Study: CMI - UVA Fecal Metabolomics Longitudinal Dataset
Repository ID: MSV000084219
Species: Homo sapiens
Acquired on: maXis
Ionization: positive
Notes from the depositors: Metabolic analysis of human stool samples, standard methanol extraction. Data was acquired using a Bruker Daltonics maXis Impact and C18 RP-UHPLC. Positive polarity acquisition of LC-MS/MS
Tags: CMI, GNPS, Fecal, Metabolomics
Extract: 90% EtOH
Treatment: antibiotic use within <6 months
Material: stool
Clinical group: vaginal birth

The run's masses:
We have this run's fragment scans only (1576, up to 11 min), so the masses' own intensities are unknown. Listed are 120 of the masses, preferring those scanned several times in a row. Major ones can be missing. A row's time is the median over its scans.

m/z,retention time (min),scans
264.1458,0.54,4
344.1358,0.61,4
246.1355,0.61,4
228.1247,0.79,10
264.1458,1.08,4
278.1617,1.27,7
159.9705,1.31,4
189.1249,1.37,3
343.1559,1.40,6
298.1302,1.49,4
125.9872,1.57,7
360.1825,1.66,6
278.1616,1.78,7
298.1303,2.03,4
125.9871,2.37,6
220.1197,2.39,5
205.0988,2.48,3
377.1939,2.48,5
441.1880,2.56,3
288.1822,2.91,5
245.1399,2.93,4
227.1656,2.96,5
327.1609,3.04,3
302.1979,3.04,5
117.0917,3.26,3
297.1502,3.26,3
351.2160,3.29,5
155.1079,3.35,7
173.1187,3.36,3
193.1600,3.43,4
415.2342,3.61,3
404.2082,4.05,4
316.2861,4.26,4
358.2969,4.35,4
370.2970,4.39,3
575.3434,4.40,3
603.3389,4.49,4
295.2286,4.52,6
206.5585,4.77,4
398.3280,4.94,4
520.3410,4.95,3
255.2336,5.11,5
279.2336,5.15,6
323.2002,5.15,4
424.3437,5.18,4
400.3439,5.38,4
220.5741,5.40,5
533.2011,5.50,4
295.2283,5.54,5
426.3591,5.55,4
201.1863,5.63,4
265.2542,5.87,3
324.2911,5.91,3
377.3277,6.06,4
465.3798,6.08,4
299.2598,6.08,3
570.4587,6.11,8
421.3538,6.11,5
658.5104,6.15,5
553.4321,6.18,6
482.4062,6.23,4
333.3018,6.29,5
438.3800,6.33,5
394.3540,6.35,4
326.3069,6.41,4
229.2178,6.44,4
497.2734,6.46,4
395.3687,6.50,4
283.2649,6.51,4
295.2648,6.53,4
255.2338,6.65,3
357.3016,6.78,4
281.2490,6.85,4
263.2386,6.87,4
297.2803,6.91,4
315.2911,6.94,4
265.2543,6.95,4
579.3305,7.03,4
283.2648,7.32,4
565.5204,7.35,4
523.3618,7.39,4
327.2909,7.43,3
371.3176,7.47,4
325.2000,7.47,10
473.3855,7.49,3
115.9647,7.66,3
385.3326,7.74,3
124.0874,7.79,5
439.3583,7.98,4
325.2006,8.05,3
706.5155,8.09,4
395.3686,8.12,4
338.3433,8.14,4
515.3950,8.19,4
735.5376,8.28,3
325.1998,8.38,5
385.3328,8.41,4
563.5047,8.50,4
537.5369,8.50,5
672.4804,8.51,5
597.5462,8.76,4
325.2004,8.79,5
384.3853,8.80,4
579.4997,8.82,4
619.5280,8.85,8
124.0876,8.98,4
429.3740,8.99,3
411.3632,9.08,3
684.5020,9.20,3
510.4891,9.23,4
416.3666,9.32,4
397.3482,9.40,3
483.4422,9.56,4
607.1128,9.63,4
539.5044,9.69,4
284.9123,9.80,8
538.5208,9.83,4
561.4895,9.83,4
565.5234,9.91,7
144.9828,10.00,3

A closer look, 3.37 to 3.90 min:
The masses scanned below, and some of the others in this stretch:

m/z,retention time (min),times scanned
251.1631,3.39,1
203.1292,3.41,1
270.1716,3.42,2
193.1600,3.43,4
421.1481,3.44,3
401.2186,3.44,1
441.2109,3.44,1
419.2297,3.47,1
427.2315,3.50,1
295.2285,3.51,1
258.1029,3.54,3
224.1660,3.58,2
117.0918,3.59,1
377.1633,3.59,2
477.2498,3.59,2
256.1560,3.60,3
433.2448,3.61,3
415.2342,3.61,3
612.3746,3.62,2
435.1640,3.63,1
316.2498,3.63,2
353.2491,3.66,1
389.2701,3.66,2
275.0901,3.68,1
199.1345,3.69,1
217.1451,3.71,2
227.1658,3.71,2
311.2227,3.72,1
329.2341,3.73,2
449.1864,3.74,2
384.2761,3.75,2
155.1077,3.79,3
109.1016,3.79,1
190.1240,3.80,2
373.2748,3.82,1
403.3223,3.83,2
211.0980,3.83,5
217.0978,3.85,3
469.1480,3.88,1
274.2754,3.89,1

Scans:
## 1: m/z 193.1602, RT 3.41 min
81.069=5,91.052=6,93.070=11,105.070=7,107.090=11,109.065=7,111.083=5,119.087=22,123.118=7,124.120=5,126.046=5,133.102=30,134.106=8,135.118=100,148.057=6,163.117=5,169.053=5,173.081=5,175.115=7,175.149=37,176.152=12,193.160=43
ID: Likely formula C13H20O ([M+H]+, ion C13H21O+). Confidence 0.76.
Possible structures for C13H20O [M+H]+ (probability): 0.09 Ionone, CC(=O)C=CC1C(C)=CCCC1(C)C | 0.05 1-(3-methyl-6-prop-1-en-2-ylcyclohex-2-en-1-yl)propan-2-one, C=C(C)C1CCC(C)=CC1CC(C)=O | 0.04 pseudoionone, CC(=O)C=CC=C(C)CCC=C(C)C | 0.82 something else
Annotated peaks: 93.070: C7H9+ (loss of C6H12O) | 105.070: C8H9+ (loss of C5H12O) | 109.065: C7H9O+ (loss of C6H12) | 119.087: C9H11+ (loss of C4H10O) | 123.118: C9H15+ (loss of C4H6O) | 133.102: C10H13+ (loss of C3H8O) | 135.118: C10H15+ (loss of C3H6O) | 175.149: C13H19+ (loss of H2O) | 193.160: precursor

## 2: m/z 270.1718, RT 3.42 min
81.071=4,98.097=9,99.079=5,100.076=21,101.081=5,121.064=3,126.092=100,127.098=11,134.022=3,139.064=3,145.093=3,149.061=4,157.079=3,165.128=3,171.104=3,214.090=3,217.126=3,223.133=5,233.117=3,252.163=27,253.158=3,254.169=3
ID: Likely formula C14H23NO4 ([M+H]+, ion C14H24NO4+). A better scan would help confirm this. Confidence 0.72.
Possible structures for C14H23NO4 [M+H]+ (probability): 0.11 1-[bis(2-hydroxyethyl)amino]-3-(2-methylphenoxy)propan-2-ol, Cc1ccccc1OCC(O)CN(CCO)CCO | 0.89 something else
Annotated peaks: 81.071: C6H9+ (loss of C8H15NO4) | 98.097: C6H12N+ (loss of C8H12O4) | 100.076: C5H10NO+ (loss of C9H14O3) | 126.092: C7H12NO+ (loss of C7H12O3)

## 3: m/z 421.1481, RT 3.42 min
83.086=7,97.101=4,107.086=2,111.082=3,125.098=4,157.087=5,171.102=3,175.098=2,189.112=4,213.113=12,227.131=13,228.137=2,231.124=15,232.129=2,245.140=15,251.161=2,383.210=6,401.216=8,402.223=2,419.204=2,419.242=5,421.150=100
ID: Tentative composition C19H26NaO9+. A better scan would help confirm this. Confidence 0.67.
Annotated peaks: 83.086: C6H11+ | 97.101: C7H13+ | 107.086: C8H11+ | 111.082: C7H11O+ | 157.087: C8H13O3+ | 171.102: C9H15O3+ | 175.098: C8H15O4+ | 189.112: C9H17O4+ | 213.113: C11H17O4+ | 231.124: C11H19O5+ (loss of C8H7NaO4) | 245.140: C12H21O5+ (loss of C7H5NaO4) | 421.150: precursor

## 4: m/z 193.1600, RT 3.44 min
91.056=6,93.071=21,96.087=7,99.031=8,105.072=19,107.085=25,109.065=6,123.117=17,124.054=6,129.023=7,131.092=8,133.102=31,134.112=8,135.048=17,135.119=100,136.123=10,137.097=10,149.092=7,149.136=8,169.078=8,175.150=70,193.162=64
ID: Neutral losses: H2O to 175.150. Small ions: 137.097 C9H13O+, 133.102 C10H13+, 109.065 C7H9O+.

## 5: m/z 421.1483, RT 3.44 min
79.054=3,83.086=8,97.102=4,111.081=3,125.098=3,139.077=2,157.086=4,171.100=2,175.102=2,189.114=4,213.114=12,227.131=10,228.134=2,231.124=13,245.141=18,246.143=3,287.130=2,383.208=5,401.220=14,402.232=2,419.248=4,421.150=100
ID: Tentative composition C19H26NaO9+. A better scan would help confirm this.

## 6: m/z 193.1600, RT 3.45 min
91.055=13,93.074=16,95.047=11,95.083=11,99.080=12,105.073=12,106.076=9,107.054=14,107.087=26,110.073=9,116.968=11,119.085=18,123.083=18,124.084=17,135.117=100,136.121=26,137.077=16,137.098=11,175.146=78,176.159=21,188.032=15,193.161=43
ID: Ion formula C13H21O+; adduct and structure open.

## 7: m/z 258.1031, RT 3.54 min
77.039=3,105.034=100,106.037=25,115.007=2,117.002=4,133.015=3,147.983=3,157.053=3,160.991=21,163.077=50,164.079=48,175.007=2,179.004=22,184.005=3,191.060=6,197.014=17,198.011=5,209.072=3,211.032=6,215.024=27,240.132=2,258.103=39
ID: Reads as calcium adduct ion (CaC10H20NO4+). Confidence 0.52.

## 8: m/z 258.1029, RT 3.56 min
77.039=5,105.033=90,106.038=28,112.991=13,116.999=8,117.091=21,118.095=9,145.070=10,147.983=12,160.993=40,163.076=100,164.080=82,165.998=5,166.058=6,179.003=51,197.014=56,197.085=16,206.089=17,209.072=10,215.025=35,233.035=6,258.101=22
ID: Reads as calcium adduct ion (CaC10H20NO4+). Confidence 0.52.

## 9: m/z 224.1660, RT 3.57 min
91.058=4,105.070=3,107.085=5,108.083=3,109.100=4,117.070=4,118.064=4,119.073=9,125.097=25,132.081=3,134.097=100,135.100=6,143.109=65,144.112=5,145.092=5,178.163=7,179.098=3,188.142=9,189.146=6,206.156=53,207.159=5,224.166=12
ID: Likely formula C13H21NO2 ([M+H]+, ion C13H22NO2+). A better scan would help confirm this. Confidence 0.91.
Annotated peaks: 107.085: C8H11+ (loss of C5H11NO2) | 125.097: C8H13O+ (loss of C5H9NO) | 134.097: C9H12N+ (loss of C4H10O2) | 206.156: C13H20NO+ (loss of H2O) | 224.166: precursor

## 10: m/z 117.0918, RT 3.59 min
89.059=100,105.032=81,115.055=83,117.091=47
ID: Tentative composition C6H13O2+.

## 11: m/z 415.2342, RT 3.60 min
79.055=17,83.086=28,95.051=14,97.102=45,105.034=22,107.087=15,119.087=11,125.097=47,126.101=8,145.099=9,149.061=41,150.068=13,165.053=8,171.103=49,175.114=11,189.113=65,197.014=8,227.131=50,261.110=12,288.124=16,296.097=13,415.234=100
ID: Tentative composition C21H35O8+. A better scan would help confirm this. Confidence 0.77.
Annotated peaks: 79.055: C6H7+ | 83.086: C6H11+ | 97.102: C7H13+ | 105.034: C7H5O+ | 119.087: C9H11+ | 125.097: C8H13O+ | 149.061: C9H9O2+ | 150.068: C9H10O2+• | 171.103: C9H15O3+ | 189.113: C9H17O4+ | 415.234: precursor

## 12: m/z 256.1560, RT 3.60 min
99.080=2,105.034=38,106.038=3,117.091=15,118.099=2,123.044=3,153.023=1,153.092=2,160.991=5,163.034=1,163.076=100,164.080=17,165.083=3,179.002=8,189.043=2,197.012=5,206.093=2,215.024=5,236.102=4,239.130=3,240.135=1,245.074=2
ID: Likely formula C13H18O4 ([M+NH4]+, ion C13H22NO4+). Confidence 0.99.
Possible structures for C13H18O4 [M+NH4]+ (probability): 0.28 1-(2-hydroxypropoxy)propan-2-yl benzoate, CC(O)COCC(C)OC(=O)c1ccccc1 | 0.09 1-(1-hydroxypropan-2-yloxy)propan-2-yl benzoate, CC(CO)OCC(C)OC(=O)c1ccccc1 | 0.07 2-(2-hydroxypropoxy)propyl benzoate, CC(O)COC(C)COC(=O)c1ccccc1 | 0.03 2-(1-hydroxypropan-2-yloxy)propyl benzoate, CC(CO)OC(C)COC(=O)c1ccccc1 | 0.53 something else
Annotated peaks: 105.034: C7H5O+ | 117.091: C6H13O2+ (loss of C7H9NO2) | 163.076: C10H11O2+

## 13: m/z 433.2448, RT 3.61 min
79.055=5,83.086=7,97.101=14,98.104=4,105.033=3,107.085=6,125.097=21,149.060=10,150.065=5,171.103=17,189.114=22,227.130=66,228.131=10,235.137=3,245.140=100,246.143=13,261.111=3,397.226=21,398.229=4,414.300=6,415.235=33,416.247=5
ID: Tentative composition C21H37O9+.
Annotated peaks: 79.055: C6H7+ | 83.086: C6H11+ | 97.101: C7H13+ | 125.097: C8H13O+ | 149.060: C9H9O2+ | 171.103: C9H15O3+ | 189.114: C9H17O4+ | 227.130: C12H19O4+ | 245.140: C12H21O5+ (loss of C9H16O4) | 415.235: C21H35O8+ (loss of H2O)

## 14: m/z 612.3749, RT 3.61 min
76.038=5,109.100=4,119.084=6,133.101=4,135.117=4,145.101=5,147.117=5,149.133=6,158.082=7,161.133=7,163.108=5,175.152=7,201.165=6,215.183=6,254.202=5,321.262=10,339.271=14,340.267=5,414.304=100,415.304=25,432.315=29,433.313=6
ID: Likely formula C32H53NO10 ([M+H]+, ion C32H54NO10+). Confidence 0.91. Likely class: Steroids and steroid derivatives.
Possible structures for C32H53NO10 [M+H]+ (probability): 0.11 CC(CCC(=O)NCC(=O)O)C1CCC2C3C(O)CC4CC(OC5OC(CO)C(O)C(O)C5O)CCC4(C)C3CCC12C (in silico) | 0.06 CC(CCC(=O)NCC(=O)O)C1CCC2C3CCC4CC(OC5OC(CO)C(O)C(O)C5O)CCC4(C)C3CC(O)C12C | 0.83 something else
Annotated peaks: 135.117: C10H15+ | 145.101: C11H13+ | 149.133: C11H17+ | 158.082: C7H12NO3+ | 161.133: C12H17+ | 201.165: C15H21+ | 339.271: C24H35O+ | 414.304: C26H40NO3+ (loss of C6H14O7) | 415.304: C30H39O+ | 432.315: C26H42NO4+ (loss of C6H12O6) | 433.313: C30H41O2+

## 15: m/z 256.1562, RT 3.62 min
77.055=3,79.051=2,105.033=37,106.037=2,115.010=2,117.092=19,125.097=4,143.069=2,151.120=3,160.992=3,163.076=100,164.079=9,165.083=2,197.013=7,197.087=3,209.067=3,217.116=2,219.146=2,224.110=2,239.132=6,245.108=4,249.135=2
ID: Likely formula C13H18O4 ([M+NH4]+, ion C13H22NO4+). Confidence 0.95. Likely class: Benzene and substituted derivatives.
Possible structures for C13H18O4 [M+NH4]+ (probability): 0.28 1-(2-hydroxypropoxy)propan-2-yl benzoate, CC(O)COCC(C)OC(=O)c1ccccc1 | 0.09 1-(1-hydroxypropan-2-yloxy)propan-2-yl benzoate, CC(CO)OCC(C)OC(=O)c1ccccc1 | 0.07 2-(2-hydroxypropoxy)propyl benzoate, CC(O)COC(C)COC(=O)c1ccccc1 | 0.03 2-(1-hydroxypropan-2-yloxy)propyl benzoate, CC(CO)OC(C)COC(=O)c1ccccc1 | 0.53 something else
Annotated peaks: 117.092: C6H13O2+ (loss of C7H9NO2) | 163.076: C10H11O2+

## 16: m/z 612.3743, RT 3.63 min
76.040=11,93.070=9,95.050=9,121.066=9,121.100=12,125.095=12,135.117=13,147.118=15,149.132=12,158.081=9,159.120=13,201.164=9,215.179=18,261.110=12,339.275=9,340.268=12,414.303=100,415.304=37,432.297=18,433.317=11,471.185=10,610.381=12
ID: Likely formula C32H53NO10 ([M+H]+, ion C32H54NO10+). Confidence 0.89. Likely class: Steroids and steroid derivatives. A better scan would help confirm this.
Possible structures for C32H53NO10 [M+H]+ (probability): 0.10 CC(CCC(=O)NCC(=O)O)C1CCC2C3C(O)CC4CC(OC5OC(CO)C(O)C(O)C5O)CCC4(C)C3CCC12C (in silico) | 0.06 CC(CCC(=O)NCC(=O)O)C1CCC2C3CCC4CC(OC5OC(CO)C(O)C(O)C5O)CCC4(C)C3CC(O)C12C | 0.84 something else
Annotated peaks: 76.040: C2H6NO2+ | 93.070: C7H9+ | 95.050: C6H7O+ | 121.066: C8H9O+ | 135.117: C10H15+ | 147.118: C11H15+ | 158.081: C7H12NO3+ | 201.164: C15H21+ | 414.303: C26H40NO3+ (loss of C6H14O7) | 432.297: C22H42NO7+ (loss of C10H12O3) | 433.317: C23H45O7+ (loss of C9H9NO3)

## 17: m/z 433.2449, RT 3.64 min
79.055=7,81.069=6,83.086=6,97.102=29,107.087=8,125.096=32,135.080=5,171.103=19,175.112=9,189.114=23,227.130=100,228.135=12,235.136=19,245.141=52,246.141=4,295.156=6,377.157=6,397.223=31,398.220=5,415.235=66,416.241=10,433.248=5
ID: Tentative composition C21H37O9+.
Annotated peaks: 79.055: C6H7+ | 83.086: C6H11+ | 97.102: C7H13+ | 107.087: C8H11+ | 125.096: C8H13O+ | 171.103: C9H15O3+ | 175.112: C12H15O+ | 189.114: C9H17O4+ | 227.130: C12H19O4+ | 245.141: C12H21O5+ (loss of C9H16O4) | 397.223: C21H33O7+ (loss of 2 H2O) | 415.235: C21H35O8+ (loss of H2O) | 433.248: precursor

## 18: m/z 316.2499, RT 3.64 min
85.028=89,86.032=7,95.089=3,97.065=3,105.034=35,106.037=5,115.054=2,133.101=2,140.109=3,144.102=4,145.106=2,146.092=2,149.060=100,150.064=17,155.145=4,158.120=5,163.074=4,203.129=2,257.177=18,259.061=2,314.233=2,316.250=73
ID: acylcarnitine; CAR 10:0; C17H33NO4; [M+H]+. The spectrum gives chain length, not branching or attachment site.
Annotated peaks: 85.028: C4H5O2+ | 105.034: C7H5O+ | 144.102: C7H14NO2+ (loss of C10H20O2) | 149.060: C9H9O2+ | 257.177: C14H25O4+ (loss of C3H9N) | 316.250: precursor

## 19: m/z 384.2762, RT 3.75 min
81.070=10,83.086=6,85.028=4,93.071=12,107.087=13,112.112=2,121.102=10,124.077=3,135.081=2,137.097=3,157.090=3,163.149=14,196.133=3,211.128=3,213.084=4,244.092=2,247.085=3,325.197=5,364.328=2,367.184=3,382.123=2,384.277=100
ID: Ion formula C21H38NO5+; adduct and structure open. Confidence 0.94.
Annotated peaks: 81.070: C6H9+ | 83.086: C6H11+ | 85.028: C4H5O2+ | 93.071: C7H9+ | 107.087: C8H11+ | 112.112: C7H14N+ | 121.102: C9H13+ | 124.077: C7H10NO+ | 135.081: C9H11O+ | 137.097: C9H13O+ | 157.090: C11H11N+• | 163.149: C12H19+ | 196.133: C11H18NO2+ (loss of C10H20O3) | 384.277: precursor

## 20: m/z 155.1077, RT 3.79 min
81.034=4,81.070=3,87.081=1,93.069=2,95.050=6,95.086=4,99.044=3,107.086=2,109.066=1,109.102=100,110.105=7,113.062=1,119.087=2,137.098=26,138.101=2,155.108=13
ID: Ion formula C9H15O2+; adduct and structure open. Confidence 1.00.
Annotated peaks: 95.050: C6H7O+ (loss of C3H8O) | 95.086: C7H11+ (loss of C2H4O2) | 109.102: C8H13+ (loss of CH2O2) | 137.098: C9H13O+ (loss of H2O) | 155.108: precursor

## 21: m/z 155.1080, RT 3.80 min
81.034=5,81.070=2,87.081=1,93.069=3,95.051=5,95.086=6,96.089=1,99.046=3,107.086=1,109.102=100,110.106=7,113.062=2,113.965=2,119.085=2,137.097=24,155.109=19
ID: Likely formula C9H14O2 ([M+H]+, ion C9H15O2+). Confidence 0.98.
Possible structures for C9H14O2 [M+H]+ (probability): 0.43 2-nonen-4-olide, CCCCCC1C=CC(=O)O1 | 0.05 2-butan-2-yl-2,3-dihydropyran-6-one, CCC(C)C1CC=CC(=O)O1 | 0.03 2-butyl-3-methyl-2H-furan-5-one, CCCCC1OC(=O)C=C1C | 0.49 something else
Annotated peaks: 81.034: C5H5O+ (loss of C4H10O) | 95.086: C7H11+ (loss of C2H4O2) | 109.102: C8H13+ (loss of CH2O2) | 137.097: C9H13O+ (loss of H2O) | 155.109: precursor

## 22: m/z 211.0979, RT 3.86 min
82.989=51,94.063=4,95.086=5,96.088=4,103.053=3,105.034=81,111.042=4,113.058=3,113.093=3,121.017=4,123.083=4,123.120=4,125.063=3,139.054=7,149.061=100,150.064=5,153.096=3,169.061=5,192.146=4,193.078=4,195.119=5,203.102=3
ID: Likely formula C11H14O4 ([M+H]+, ion C11H15O4+). Confidence 0.92.
Possible structures for C11H14O4 [M+H]+ (probability): 0.39 2-(2-Hydroxyethoxy)ethyl benzoate, O=C(OCCOCCO)c1ccccc1 | 0.05 2-(methoxymethoxy)ethyl benzoate, COCOCCOC(=O)c1ccccc1 | 0.56 something else
Annotated peaks: 95.086: C7H11+ (loss of C4H4O4) | 105.034: C7H5O+ (loss of C4H10O3) | 139.054: C11H7+ | 149.061: C9H9O2+ (loss of C2H6O2)

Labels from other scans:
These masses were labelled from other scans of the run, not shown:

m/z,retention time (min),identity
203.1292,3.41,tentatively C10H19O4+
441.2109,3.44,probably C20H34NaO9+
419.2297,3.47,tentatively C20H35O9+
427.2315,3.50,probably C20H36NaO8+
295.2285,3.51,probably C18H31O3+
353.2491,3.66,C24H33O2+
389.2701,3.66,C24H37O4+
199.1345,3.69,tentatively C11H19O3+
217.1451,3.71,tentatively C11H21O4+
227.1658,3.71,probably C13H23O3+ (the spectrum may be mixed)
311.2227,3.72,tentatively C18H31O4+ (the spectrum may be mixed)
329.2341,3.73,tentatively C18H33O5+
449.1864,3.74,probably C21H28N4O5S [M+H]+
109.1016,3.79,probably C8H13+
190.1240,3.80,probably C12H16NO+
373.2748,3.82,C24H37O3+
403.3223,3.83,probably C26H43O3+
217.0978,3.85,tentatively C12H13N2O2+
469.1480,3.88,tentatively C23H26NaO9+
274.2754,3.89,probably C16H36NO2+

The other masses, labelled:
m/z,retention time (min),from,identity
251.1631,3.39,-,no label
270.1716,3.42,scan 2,probably C14H23NO4 [M+H]+
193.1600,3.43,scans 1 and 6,probably C13H20O [M+H]+
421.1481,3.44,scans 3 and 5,tentatively C19H26NaO9+
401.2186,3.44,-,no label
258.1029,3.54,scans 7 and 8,probably a calcium adduct ion
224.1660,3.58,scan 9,probably C13H21NO2 [M+H]+
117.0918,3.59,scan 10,tentatively C6H13O2+
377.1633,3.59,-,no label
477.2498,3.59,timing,probably [2M+H]+ of the molecule that gives 256.1560 (C13H18O4)
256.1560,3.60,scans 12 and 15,probably C13H18O4 [M+NH4]+
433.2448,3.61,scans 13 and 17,tentatively C21H37O9+
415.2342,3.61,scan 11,tentatively C21H35O8+
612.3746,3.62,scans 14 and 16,probably C32H53NO10 [M+H]+
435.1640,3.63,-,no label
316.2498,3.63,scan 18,"CAR 10:0, C17H33NO4 [M+H]+"
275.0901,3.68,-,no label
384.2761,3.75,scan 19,C21H38NO5+
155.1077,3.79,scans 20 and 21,probably C9H14O2 [M+H]+
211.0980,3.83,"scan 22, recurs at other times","probably C11H14O4 [M+H]+ (perhaps background, or a peak's tail)"

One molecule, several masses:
- At 3.60 min, 2 masses probably come from one molecule, C13H18O4: 256.1560 [M+NH4]+ and 477.2498 [2M+H]+.